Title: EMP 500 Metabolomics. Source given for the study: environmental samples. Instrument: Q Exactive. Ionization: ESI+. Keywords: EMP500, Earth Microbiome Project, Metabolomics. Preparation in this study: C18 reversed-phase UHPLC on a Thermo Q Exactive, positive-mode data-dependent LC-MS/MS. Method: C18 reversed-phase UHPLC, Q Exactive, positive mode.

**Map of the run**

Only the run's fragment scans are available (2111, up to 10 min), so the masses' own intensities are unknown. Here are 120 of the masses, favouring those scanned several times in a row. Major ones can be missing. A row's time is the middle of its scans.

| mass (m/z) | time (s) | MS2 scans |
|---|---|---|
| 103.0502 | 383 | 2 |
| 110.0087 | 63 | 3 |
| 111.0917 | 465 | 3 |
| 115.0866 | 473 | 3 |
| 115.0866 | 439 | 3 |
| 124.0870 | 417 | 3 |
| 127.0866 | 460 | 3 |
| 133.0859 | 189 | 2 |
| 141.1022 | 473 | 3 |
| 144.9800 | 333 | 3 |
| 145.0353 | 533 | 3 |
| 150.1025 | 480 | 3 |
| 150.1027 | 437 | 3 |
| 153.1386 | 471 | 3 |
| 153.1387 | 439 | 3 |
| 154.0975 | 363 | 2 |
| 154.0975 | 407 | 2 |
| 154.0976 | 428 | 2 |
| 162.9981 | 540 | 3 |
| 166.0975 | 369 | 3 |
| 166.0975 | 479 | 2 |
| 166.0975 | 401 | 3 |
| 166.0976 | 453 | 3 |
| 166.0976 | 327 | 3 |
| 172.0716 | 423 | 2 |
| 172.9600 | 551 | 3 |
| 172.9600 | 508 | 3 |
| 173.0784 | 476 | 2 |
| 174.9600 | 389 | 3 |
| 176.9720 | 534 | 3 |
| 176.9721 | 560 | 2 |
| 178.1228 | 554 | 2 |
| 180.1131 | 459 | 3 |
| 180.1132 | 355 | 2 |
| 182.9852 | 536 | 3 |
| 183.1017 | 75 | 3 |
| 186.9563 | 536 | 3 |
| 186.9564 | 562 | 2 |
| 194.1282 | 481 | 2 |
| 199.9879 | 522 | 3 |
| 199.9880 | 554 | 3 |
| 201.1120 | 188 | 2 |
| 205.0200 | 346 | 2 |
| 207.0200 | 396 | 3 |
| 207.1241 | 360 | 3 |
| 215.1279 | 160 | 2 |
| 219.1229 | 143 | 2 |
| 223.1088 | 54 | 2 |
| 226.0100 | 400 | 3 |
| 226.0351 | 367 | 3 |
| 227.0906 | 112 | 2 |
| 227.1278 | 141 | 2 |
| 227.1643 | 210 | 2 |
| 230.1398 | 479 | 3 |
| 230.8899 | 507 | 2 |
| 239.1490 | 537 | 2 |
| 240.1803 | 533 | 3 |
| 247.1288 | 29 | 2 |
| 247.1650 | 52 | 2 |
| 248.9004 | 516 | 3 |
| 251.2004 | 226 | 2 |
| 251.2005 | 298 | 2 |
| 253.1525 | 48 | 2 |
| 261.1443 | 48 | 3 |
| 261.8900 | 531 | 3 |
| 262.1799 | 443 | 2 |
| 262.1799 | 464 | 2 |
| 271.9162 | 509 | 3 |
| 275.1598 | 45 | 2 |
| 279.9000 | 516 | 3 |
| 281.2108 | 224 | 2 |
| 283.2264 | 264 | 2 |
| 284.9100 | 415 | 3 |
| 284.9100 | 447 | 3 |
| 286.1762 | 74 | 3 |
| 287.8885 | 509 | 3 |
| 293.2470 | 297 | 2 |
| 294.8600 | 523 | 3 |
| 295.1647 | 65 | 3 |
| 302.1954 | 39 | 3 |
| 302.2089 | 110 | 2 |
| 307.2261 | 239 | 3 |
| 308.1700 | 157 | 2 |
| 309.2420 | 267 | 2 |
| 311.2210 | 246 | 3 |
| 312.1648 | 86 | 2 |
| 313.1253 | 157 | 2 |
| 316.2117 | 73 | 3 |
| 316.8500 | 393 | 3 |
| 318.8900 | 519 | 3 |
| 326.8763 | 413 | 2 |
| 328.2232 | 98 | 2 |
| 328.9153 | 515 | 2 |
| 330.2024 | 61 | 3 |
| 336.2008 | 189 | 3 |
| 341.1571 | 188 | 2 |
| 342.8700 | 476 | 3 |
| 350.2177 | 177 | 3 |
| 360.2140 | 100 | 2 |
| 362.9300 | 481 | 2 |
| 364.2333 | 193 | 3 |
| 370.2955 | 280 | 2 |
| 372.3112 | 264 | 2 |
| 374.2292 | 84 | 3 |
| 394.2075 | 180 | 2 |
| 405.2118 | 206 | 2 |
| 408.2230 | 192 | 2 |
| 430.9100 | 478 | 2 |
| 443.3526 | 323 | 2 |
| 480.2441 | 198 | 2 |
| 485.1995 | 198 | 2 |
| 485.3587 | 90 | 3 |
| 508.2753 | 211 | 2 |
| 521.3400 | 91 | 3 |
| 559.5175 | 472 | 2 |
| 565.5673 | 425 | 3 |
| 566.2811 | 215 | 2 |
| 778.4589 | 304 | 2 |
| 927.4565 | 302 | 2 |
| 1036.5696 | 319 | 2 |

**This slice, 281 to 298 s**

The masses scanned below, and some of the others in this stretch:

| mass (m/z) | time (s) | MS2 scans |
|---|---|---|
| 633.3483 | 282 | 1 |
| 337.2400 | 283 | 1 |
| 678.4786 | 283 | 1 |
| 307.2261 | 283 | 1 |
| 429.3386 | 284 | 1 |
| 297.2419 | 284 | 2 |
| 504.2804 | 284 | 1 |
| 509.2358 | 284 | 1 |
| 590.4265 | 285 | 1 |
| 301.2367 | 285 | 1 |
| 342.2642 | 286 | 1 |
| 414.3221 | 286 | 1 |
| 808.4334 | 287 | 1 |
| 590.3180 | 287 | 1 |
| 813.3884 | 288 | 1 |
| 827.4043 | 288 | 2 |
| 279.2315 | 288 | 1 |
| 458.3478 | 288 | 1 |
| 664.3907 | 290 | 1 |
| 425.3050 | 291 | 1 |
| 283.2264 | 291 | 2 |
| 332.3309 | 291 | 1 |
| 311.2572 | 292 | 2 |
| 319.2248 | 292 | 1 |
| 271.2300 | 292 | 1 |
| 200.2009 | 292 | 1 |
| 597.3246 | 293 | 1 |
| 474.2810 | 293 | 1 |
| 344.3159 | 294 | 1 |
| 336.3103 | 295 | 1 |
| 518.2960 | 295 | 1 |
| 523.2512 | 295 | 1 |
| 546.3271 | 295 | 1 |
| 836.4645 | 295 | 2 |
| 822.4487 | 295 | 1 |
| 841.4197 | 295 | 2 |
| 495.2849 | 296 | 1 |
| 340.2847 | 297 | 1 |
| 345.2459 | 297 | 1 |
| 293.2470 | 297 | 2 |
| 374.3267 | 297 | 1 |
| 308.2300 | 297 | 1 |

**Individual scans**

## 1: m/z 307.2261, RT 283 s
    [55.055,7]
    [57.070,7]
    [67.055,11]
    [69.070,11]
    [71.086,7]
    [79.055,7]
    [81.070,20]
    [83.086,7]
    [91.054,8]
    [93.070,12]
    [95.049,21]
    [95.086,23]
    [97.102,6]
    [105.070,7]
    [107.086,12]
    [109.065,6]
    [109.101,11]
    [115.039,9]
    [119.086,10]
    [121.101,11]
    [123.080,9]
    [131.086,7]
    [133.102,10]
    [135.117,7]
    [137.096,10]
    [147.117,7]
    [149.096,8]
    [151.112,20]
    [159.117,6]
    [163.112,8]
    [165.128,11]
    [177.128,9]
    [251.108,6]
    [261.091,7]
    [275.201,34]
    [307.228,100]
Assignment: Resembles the [M+H-H2O]+ spectrum of FA 18:3;O2 (m/z 293.2111); the precursor differs by +CH2. That gives C19H31O3+. The link is tentative.
Peaks:
307.228 C19H31O3+ (precursor)
275.201 C18H27O2+ (CH4O lost)
177.128 C12H17O+ (C7H14O2 lost)
165.128 C11H17O+ (C8H14O2 lost)
163.112 C11H15O+ (C8H16O2 lost)
159.117 C12H15+ (C7H16O3 lost)
151.112 C10H15O+ (C9H16O2 lost)
149.096 C10H13O+ (C9H18O2 lost)
147.117 C11H15+ (C8H16O3 lost)
137.096 C9H13O+ (C10H18O2 lost)
135.117 C10H15+ (C9H16O3 lost)
133.102 C10H13+ (C9H18O3 lost)
131.086 C10H11+ (C9H20O3 lost)
123.080 C8H11O+ (C11H20O2 lost)
121.101 C9H13+ (C10H18O3 lost)
119.086 C9H11+ (C10H20O3 lost)
109.101 C8H13+ (C11H18O3 lost)
109.065 C7H9O+ (C12H22O2 lost)
107.086 C8H11+
105.070 C8H9+
97.102 C7H13+
95.086 C7H11+
95.049 C6H7O+
93.070 C7H9+
91.054 C7H7+
83.086 C6H11+
81.070 C6H9+
79.055 C6H7+
69.070 C5H9+
67.055 C5H7+
55.055 C4H7+

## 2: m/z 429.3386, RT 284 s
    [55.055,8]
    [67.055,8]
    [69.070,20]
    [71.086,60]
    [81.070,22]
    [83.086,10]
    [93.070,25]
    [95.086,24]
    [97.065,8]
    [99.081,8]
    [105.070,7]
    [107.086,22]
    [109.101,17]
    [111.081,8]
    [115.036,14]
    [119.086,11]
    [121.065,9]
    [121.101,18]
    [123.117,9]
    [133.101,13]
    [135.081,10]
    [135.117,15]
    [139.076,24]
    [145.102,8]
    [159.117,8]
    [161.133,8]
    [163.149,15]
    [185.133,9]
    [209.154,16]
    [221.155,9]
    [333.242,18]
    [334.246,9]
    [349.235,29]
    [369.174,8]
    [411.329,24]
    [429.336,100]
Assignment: Best ion formula, uncertain: C28H45O3+.
Peaks:
429.336 C28H45O3+ (precursor)
411.329 C28H43O2+ (H2O lost)
333.242 C21H33O3+ (C7H12 lost)
221.155 C14H21O2+
209.154 C13H21O2+
185.133 C14H17+
163.149 C12H19+
161.133 C12H17+
159.117 C12H15+
145.102 C11H13+
139.076 C8H11O2+
135.117 C10H15+
135.081 C9H11O+
133.101 C10H13+
123.117 C9H15+
121.101 C9H13+
121.065 C8H9O+
119.086 C9H11+
111.081 C7H11O+
109.101 C8H13+
107.086 C8H11+
105.070 C8H9+
99.081 C6H11O+
97.065 C6H9O+
95.086 C7H11+
93.070 C7H9+
83.086 C6H11+
81.070 C6H9+
71.086 C5H11+
69.070 C5H9+
67.055 C5H7+
55.055 C4H7+

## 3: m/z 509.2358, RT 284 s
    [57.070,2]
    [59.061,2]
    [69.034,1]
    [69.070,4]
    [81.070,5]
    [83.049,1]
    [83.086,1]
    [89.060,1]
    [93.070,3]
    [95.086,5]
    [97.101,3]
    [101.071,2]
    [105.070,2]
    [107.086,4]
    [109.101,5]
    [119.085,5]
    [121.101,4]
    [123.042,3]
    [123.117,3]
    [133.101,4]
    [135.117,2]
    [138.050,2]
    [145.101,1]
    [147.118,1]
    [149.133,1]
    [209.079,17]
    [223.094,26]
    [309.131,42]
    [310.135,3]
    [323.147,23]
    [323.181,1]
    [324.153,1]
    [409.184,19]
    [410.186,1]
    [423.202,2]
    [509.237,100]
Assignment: Ion C24H38NaO10+, likely [M+Na]+ of C24H38O10; structure open. This ion alone may not settle the call.
Peaks:
509.237 C24H38NaO10+ (precursor)
323.147 C15H24NaO6+ (C9H14O4 lost)
309.131 C14H22NaO6+
223.094 C10H16NaO4+
209.079 C9H14NaO4+
135.117 C10H15+
133.101 C10H13+
123.117 C9H15+
123.042 C5H8NaO2+
121.101 C9H13+
119.085 C9H11+
109.101 C8H13+
107.086 C8H11+
97.101 C7H13+
95.086 C7H11+
93.070 C7H9+
81.070 C6H9+
69.070 C5H9+

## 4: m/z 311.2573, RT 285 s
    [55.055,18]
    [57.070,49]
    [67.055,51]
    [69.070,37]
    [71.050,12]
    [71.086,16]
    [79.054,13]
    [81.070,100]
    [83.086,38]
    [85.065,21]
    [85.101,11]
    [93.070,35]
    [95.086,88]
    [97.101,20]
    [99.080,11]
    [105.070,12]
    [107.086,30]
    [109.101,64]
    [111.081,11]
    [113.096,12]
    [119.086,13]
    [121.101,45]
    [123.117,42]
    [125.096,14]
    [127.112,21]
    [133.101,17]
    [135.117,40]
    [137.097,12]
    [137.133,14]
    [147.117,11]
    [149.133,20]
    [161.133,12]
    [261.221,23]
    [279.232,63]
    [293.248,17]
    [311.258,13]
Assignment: Composition C19H35O3+; not identified further.
Peaks:
311.258 C19H35O3+ (precursor)
293.248 C19H33O2+ (H2O lost)
279.232 C18H31O2+ (CH4O lost)
261.221 C18H29O+
161.133 C12H17+
149.133 C11H17+ (C8H18O3 lost)
147.117 C11H15+
137.133 C10H17+ (C9H18O3 lost)
137.097 C9H13O+ (C10H22O2 lost)
135.117 C10H15+ (C9H20O3 lost)
133.101 C10H13+
127.112 C8H15O+ (C11H20O2 lost)
125.096 C8H13O+ (C11H22O2 lost)
123.117 C9H15+ (C10H20O3 lost)
121.101 C9H13+ (C10H22O3 lost)
119.086 C9H11+
113.096 C7H13O+ (C12H22O2 lost)
111.081 C7H11O+
109.101 C8H13+
107.086 C8H11+
105.070 C8H9+
99.080 C6H11O+
97.101 C7H13+
95.086 C7H11+
93.070 C7H9+
85.101 C6H13+
85.065 C5H9O+
83.086 C6H11+
81.070 C6H9+
79.054 C6H7+
71.086 C5H11+
71.050 C4H7O+
69.070 C5H9+
67.055 C5H7+
57.070 C4H9+
55.055 C4H7+

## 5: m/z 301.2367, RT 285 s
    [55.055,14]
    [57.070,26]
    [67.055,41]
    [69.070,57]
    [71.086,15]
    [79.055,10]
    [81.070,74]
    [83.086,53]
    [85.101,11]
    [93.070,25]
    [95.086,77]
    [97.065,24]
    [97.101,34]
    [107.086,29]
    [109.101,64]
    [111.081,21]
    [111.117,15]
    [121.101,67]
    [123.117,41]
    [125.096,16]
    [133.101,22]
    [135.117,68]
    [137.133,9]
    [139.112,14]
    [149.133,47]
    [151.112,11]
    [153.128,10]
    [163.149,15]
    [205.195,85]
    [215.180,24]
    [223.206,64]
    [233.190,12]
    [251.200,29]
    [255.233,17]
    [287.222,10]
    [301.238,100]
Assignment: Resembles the [M+H]+ spectrum of MG 16:1 (m/z 329.2686); the precursor differs by -C2H4. Formula C17H32O4, [M+H]+. Likely change: C2H4 fewer (chain two carbons shorter). The link is tentative.
Peaks:
301.238 C17H33O4+ (precursor)
163.149 C12H19+
149.133 C11H17+
139.112 C9H15O+ (C8H18O3 lost)
137.133 C10H17+ (C7H16O4 lost)
135.117 C10H15+
133.101 C10H13+
125.096 C8H13O+ (C9H20O3 lost)
123.117 C9H15+ (C8H18O4 lost)
121.101 C9H13+
111.117 C8H15+ (C9H18O4 lost)
111.081 C7H11O+ (C10H22O3 lost)
109.101 C8H13+ (C9H20O4 lost)
107.086 C8H11+
97.101 C7H13+
97.065 C6H9O+
95.086 C7H11+
93.070 C7H9+
85.101 C6H13+
83.086 C6H11+
81.070 C6H9+
79.055 C6H7+
71.086 C5H11+
69.070 C5H9+
67.055 C5H7+
57.070 C4H9+
55.055 C4H7+

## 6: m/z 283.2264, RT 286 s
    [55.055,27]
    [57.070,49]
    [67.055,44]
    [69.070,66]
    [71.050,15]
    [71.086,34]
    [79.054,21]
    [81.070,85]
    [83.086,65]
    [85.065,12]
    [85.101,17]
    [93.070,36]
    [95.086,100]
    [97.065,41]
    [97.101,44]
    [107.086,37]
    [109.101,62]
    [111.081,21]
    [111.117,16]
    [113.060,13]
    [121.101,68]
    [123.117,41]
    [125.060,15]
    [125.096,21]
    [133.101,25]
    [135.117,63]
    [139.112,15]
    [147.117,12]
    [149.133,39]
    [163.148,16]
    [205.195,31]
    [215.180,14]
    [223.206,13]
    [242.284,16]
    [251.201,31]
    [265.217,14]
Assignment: Composition C17H31O3+; not identified further.
Peaks:
265.217 C17H29O2+ (H2O lost)
251.201 C16H27O2+ (CH4O lost)
223.206 C15H27O+ (C2H4O2 lost)
215.180 C16H23+
205.195 C15H25+ (C2H6O3 lost)
163.148 C12H19+ (C5H12O3 lost)
149.133 C11H17+ (C6H14O3 lost)
147.117 C11H15+
139.112 C9H15O+ (C8H16O2 lost)
135.117 C10H15+ (C7H16O3 lost)
133.101 C10H13+
125.096 C8H13O+ (C9H18O2 lost)
125.060 C7H9O2+ (C10H22O lost)
123.117 C9H15+ (C8H16O3 lost)
121.101 C9H13+ (C8H18O3 lost)
113.060 C6H9O2+ (C11H22O lost)
111.117 C8H15+ (C9H16O3 lost)
111.081 C7H11O+ (C10H20O2 lost)
109.101 C8H13+ (C9H18O3 lost)
107.086 C8H11+ (C9H20O3 lost)
97.101 C7H13+ (C10H18O3 lost)
97.065 C6H9O+ (C11H22O2 lost)
95.086 C7H11+ (C10H20O3 lost)
93.070 C7H9+ (C10H22O3 lost)
85.101 C6H13+ (C11H18O3 lost)
85.065 C5H9O+ (C12H22O2 lost)
83.086 C6H11+
81.070 C6H9+
79.054 C6H7+
71.086 C5H11+
71.050 C4H7O+
69.070 C5H9+
67.055 C5H7+
57.070 C4H9+
55.055 C4H7+

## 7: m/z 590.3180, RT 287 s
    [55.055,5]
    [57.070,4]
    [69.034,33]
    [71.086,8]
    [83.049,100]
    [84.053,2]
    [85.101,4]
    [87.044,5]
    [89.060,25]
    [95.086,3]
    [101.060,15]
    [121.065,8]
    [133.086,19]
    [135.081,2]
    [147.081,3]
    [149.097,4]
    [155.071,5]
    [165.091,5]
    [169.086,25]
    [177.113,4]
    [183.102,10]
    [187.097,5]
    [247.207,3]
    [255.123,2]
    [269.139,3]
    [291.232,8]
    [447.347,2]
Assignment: Best ion formula, uncertain: C28H48NO12+.
Peaks:
291.232 C19H31O2+
187.097 C9H15O4+
183.102 C10H15O3+
169.086 C9H13O3+
165.091 C10H13O2+
155.071 C8H11O3+
133.086 C6H13O3+
121.065 C8H9O+
101.060 C5H9O2+
89.060 C4H9O2+
87.044 C4H7O2+
85.101 C6H13+
83.049 C5H7O+
71.086 C5H11+
69.034 C4H5O+
55.055 C4H7+

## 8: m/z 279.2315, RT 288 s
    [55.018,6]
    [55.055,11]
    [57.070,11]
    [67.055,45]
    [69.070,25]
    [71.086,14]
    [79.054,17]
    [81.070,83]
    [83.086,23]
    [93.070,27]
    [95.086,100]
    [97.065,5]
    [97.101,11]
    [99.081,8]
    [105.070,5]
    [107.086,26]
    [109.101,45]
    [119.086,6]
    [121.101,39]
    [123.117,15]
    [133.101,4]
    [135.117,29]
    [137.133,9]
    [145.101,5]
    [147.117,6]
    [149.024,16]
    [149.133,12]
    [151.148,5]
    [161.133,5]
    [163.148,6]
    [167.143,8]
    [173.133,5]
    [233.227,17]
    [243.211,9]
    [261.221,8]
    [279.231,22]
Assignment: Composition C18H31O2+; not identified further. Likely class: Fatty Acyls.
Peaks:
279.231 C18H31O2+ (precursor)
261.221 C18H29O+ (H2O lost)
243.211 C18H27+ (2 H2O lost)
233.227 C17H29+ (CH2O2 lost)
167.143 C11H19O+ (C7H12O lost)
163.148 C12H19+ (C6H12O2 lost)
161.133 C12H17+ (C6H14O2 lost)
151.148 C11H19+ (C7H12O2 lost)
149.133 C11H17+ (C7H14O2 lost)
147.117 C11H15+ (C7H16O2 lost)
145.101 C11H13+
137.133 C10H17+ (C8H14O2 lost)
135.117 C10H15+ (C8H16O2 lost)
133.101 C10H13+ (C8H18O2 lost)
123.117 C9H15+ (C9H16O2 lost)
121.101 C9H13+ (C9H18O2 lost)
119.086 C9H11+ (C9H20O2 lost)
109.101 C8H13+ (C10H18O2 lost)
107.086 C8H11+ (C10H20O2 lost)
105.070 C8H9+ (C10H22O2 lost)
99.081 C6H11O+ (C12H20O lost)
97.101 C7H13+ (C11H18O2 lost)
97.065 C6H9O+ (C12H22O lost)
95.086 C7H11+ (C11H20O2 lost)
93.070 C7H9+ (C11H22O2 lost)
83.086 C6H11+ (C12H20O2 lost)
81.070 C6H9+ (C12H22O2 lost)
79.054 C6H7+
71.086 C5H11+
69.070 C5H9+
67.055 C5H7+
57.070 C4H9+
55.055 C4H7+
55.018 C3H3O+

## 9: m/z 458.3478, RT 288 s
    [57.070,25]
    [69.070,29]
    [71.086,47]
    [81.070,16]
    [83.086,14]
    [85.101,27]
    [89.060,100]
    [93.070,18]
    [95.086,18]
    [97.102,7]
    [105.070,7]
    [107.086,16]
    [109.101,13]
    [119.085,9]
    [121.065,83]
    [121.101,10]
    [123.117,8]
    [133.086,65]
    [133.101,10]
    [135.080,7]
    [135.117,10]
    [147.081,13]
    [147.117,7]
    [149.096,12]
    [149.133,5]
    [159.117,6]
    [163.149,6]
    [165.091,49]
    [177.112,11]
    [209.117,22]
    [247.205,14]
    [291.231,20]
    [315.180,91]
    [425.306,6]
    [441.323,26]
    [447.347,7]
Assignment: Composition C25H48NO6+; not identified further.
Peaks:
441.323 C25H45O6+ (NH3 lost)
315.180 C16H27O6+ (C9H21N lost)
247.205 C17H27O+
209.117 C12H17O3+
165.091 C10H13O2+
163.149 C12H19+
159.117 C12H15+
149.133 C11H17+
149.096 C10H13O+
147.117 C11H15+
147.081 C10H11O+
135.117 C10H15+
135.080 C9H11O+
133.101 C10H13+
123.117 C9H15+
121.101 C9H13+
121.065 C8H9O+
119.085 C9H11+
109.101 C8H13+
107.086 C8H11+
105.070 C8H9+
97.102 C7H13+
95.086 C7H11+
93.070 C7H9+
85.101 C6H13+
83.086 C6H11+
81.070 C6H9+
71.086 C5H11+
69.070 C5H9+
57.070 C4H9+

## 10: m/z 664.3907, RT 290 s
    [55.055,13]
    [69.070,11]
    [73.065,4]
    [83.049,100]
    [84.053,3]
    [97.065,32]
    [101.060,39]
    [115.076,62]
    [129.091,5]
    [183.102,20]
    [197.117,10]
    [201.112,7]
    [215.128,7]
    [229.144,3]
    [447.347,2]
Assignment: Ion C32H58NO13+, likely [M+NH4]+ of C32H54O13; structure open.
Peaks:
215.128 C11H19O4+
201.112 C10H17O4+
197.117 C11H17O3+
183.102 C10H15O3+
129.091 C7H13O2+
115.076 C6H11O2+
101.060 C5H9O2+
97.065 C6H9O+
83.049 C5H7O+
69.070 C5H9+
55.055 C4H7+

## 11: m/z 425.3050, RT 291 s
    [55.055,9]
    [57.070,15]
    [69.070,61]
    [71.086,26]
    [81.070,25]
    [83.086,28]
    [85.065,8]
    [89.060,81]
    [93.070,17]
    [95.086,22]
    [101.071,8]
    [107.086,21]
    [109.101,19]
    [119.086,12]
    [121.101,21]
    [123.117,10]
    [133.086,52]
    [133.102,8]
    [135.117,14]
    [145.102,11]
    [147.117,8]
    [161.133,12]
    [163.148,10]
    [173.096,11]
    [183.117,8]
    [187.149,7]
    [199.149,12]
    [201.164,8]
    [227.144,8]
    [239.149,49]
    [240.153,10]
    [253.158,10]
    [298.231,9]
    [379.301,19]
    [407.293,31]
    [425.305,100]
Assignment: Composition C28H41O3+; not identified further.
Peaks:
425.305 C28H41O3+ (precursor)
407.293 C28H39O2+ (H2O lost)
379.301 C27H39O+ (CH2O2 lost)
298.231 C21H30O+•
253.158 C18H21O+ (C10H20O2 lost)
227.144 C16H19O+ (C12H22O2 lost)
201.164 C15H21+
199.149 C15H19+
187.149 C14H19+
183.117 C14H15+
173.096 C12H13O+
163.148 C12H19+
161.133 C12H17+
147.117 C11H15+
145.102 C11H13+
135.117 C10H15+
133.102 C10H13+
123.117 C9H15+
121.101 C9H13+
119.086 C9H11+
109.101 C8H13+
107.086 C8H11+
95.086 C7H11+
93.070 C7H9+
85.065 C5H9O+
83.086 C6H11+
81.070 C6H9+
71.086 C5H11+
69.070 C5H9+
57.070 C4H9+
55.055 C4H7+

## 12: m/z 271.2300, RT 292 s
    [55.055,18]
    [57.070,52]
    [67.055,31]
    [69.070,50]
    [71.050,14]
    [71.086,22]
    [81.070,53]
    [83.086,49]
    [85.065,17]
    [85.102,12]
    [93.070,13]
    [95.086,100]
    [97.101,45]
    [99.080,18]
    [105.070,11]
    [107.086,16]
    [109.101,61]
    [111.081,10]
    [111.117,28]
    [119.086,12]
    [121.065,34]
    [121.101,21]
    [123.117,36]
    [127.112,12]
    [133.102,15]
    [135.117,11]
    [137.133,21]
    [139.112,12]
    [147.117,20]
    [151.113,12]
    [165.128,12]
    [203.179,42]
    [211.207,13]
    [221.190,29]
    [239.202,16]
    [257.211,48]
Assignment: Fragments with one fitting formula: 71.086 C5H11+, 71.050 C4H7O+, 69.070 C5H9+, 67.055 C5H7+, 57.070 C4H9+, 55.055 C4H7+.

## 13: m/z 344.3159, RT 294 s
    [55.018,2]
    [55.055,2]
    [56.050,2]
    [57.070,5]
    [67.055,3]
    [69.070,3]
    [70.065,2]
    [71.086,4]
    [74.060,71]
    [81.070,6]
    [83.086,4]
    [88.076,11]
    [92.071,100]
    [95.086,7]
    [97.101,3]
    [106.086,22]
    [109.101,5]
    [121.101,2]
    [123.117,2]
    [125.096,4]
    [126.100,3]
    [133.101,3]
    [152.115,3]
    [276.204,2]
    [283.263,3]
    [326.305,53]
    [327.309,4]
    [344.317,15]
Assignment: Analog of Thr-C17:0 (CCCCCCCCCCCCCCCCC(=O)NC(C(=O)O)C(C)O); mass difference -27.9949, -CO. That gives C20H41NO3 ([M+H]+). The link is tentative.
Peaks:
344.317 C20H42NO3+ (precursor)
326.305 C20H40NO2+ (H2O lost)
123.117 C9H15+
109.101 C8H13+
97.101 C7H13+
95.086 C7H11+
92.071 C3H10NO2+
83.086 C6H11+
81.070 C6H9+
74.060 C3H8NO+
56.050 C3H6N+

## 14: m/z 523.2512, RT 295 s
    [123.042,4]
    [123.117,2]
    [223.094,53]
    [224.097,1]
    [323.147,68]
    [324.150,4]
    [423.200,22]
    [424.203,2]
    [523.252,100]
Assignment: Ion C25H40NaO10+, likely [M+Na]+ of C25H40O10; structure open.
Chance of each structure for C25H40O10 [M+Na]+:
CCC1CC(=O)OC(CC)CC(=O)OC(CC)CC(=O)OC(CC)CC(=O)OC(CC)CC(=O)O1, p=15%
CC1OC(=O)C(C)C(C)OC(=O)C(C)C(C)OC(=O)C(C)C(C)OC(=O)C(C)C(C)OC(=O)C1C (in silico), p=5%
CCCC1OC(=O)C(CCC)OC(=O)C(CCC)OC(=O)C(CCC)OC(=O)C(CCC)OC1=O (in silico), p=3%
not listed, p=77%
Peaks:
523.252 C25H40NaO10+ (precursor)
323.147 C15H24NaO6+
223.094 C10H16NaO4+
123.042 C5H8NaO2+

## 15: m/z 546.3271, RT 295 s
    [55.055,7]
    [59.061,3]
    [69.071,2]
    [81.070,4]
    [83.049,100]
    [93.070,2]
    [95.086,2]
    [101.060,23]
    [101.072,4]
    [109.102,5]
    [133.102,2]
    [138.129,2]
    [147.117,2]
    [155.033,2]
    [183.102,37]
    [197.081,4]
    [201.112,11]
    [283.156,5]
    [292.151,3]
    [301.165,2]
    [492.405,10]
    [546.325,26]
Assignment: Tentative formulas, best first: C27H48NO10+, score 0.60. Under C27H48NO10+: assigned ions: 283.156 C15H23O5+, 201.112 C10H17O4+, 183.102 C10H15O3+, 109.102 C8H13+, 101.060 C5H9O2+, 83.049 C5H7O+, 55.055 C4H7+.

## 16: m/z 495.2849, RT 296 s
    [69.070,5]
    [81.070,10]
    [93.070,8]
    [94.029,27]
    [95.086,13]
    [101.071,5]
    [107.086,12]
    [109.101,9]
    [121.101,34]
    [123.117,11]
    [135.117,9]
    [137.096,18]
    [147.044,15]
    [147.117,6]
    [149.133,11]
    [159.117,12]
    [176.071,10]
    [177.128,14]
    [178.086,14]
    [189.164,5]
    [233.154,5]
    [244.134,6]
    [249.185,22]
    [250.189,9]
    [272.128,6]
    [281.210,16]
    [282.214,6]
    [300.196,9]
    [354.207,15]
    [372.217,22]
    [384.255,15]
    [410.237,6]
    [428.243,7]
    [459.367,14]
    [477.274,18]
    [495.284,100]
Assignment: Tentative formulas, best first: C29H39N2O5+, score 0.47. Losses from the precursor: H2O to 477.274. Fragments with one fitting formula: 159.117 C12H15+, 149.133 C11H17+, 147.117 C11H15+, 135.117 C10H15+, 123.117 C9H15+, 121.101 C9H13+, 109.101 C8H13+, 107.086 C8H11+, 101.071 C4H9N2O+, 95.086 C7H11+, 93.070 C7H9+, 81.070 C6H9+, 69.070 C5H9+.

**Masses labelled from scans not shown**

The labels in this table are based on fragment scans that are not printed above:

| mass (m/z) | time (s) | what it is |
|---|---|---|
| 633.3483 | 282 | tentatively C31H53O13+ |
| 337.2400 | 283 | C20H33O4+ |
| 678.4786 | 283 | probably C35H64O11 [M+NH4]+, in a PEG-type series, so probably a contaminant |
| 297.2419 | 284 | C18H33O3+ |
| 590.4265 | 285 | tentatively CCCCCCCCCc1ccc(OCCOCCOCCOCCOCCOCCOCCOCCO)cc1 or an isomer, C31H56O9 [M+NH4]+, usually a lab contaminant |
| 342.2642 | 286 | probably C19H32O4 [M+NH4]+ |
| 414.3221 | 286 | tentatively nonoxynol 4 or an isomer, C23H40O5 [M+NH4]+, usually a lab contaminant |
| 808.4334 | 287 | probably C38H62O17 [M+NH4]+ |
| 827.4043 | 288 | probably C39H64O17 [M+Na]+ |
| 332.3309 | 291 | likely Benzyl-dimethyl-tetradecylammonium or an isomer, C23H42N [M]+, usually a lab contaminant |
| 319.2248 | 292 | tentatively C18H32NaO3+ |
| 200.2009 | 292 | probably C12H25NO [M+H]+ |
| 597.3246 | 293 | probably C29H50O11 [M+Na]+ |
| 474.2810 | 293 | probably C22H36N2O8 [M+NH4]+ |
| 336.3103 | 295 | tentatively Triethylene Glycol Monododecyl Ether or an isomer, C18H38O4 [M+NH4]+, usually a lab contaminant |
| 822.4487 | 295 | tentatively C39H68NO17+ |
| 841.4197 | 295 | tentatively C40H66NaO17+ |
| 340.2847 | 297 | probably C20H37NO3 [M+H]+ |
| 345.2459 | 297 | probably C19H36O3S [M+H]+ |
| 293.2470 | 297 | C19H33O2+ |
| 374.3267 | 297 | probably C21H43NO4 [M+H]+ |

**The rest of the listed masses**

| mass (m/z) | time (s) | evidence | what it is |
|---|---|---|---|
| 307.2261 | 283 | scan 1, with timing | probably [M+H-H2O]+ of the molecule that gives 342.2642 (C19H32O4) |
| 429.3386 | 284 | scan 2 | tentatively C28H45O3+ |
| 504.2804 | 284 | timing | probably [M+NH4]+ of the molecule that gives 509.2358 (C24H38O10) |
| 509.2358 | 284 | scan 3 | probably C24H38O10 [M+Na]+ |
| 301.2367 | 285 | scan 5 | probably C17H32O4 [M+H]+ |
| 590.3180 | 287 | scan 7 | tentatively C28H48NO12+ |
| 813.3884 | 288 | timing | probably [M+Na]+ of the molecule that gives 808.4334 (C38H62O17) |
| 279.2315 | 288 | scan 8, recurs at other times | C18H31O2+ (perhaps background, or a peak's tail) |
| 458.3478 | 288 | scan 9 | C25H48NO6+, in a PEG-type series, so probably a contaminant |
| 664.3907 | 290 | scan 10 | probably C32H54O13 [M+NH4]+ |
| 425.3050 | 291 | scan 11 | C28H41O3+ |
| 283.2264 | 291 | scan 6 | C17H31O3+ |
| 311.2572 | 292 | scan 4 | C19H35O3+ |
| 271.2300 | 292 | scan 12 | unknown |
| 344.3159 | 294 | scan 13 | probably C20H41NO3 [M+H]+ |
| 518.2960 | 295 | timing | probably [M+NH4]+ of the molecule that gives 523.2512 (C25H40O10) |
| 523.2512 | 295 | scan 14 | probably C25H40O10 [M+Na]+ |
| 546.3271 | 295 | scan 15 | unknown |
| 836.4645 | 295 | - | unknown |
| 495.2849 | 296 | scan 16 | unknown |
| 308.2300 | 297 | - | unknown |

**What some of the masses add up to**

- At 284 s, 2 masses probably come from one molecule, C24H38O10: 509.2358 [M+Na]+ and 504.2804 [M+NH4]+.
- At 286 s, 2 masses probably come from one molecule, C19H32O4: 342.2642 [M+NH4]+ and 307.2261 [M+H-H2O]+.
- At 287 s, 2 masses probably come from one molecule, C38H62O17: 808.4334 [M+NH4]+ and 813.3884 [M+Na]+.
- At 295 s, 2 masses probably come from one molecule, C25H40O10: 523.2512 [M+Na]+ and 518.2960 [M+NH4]+.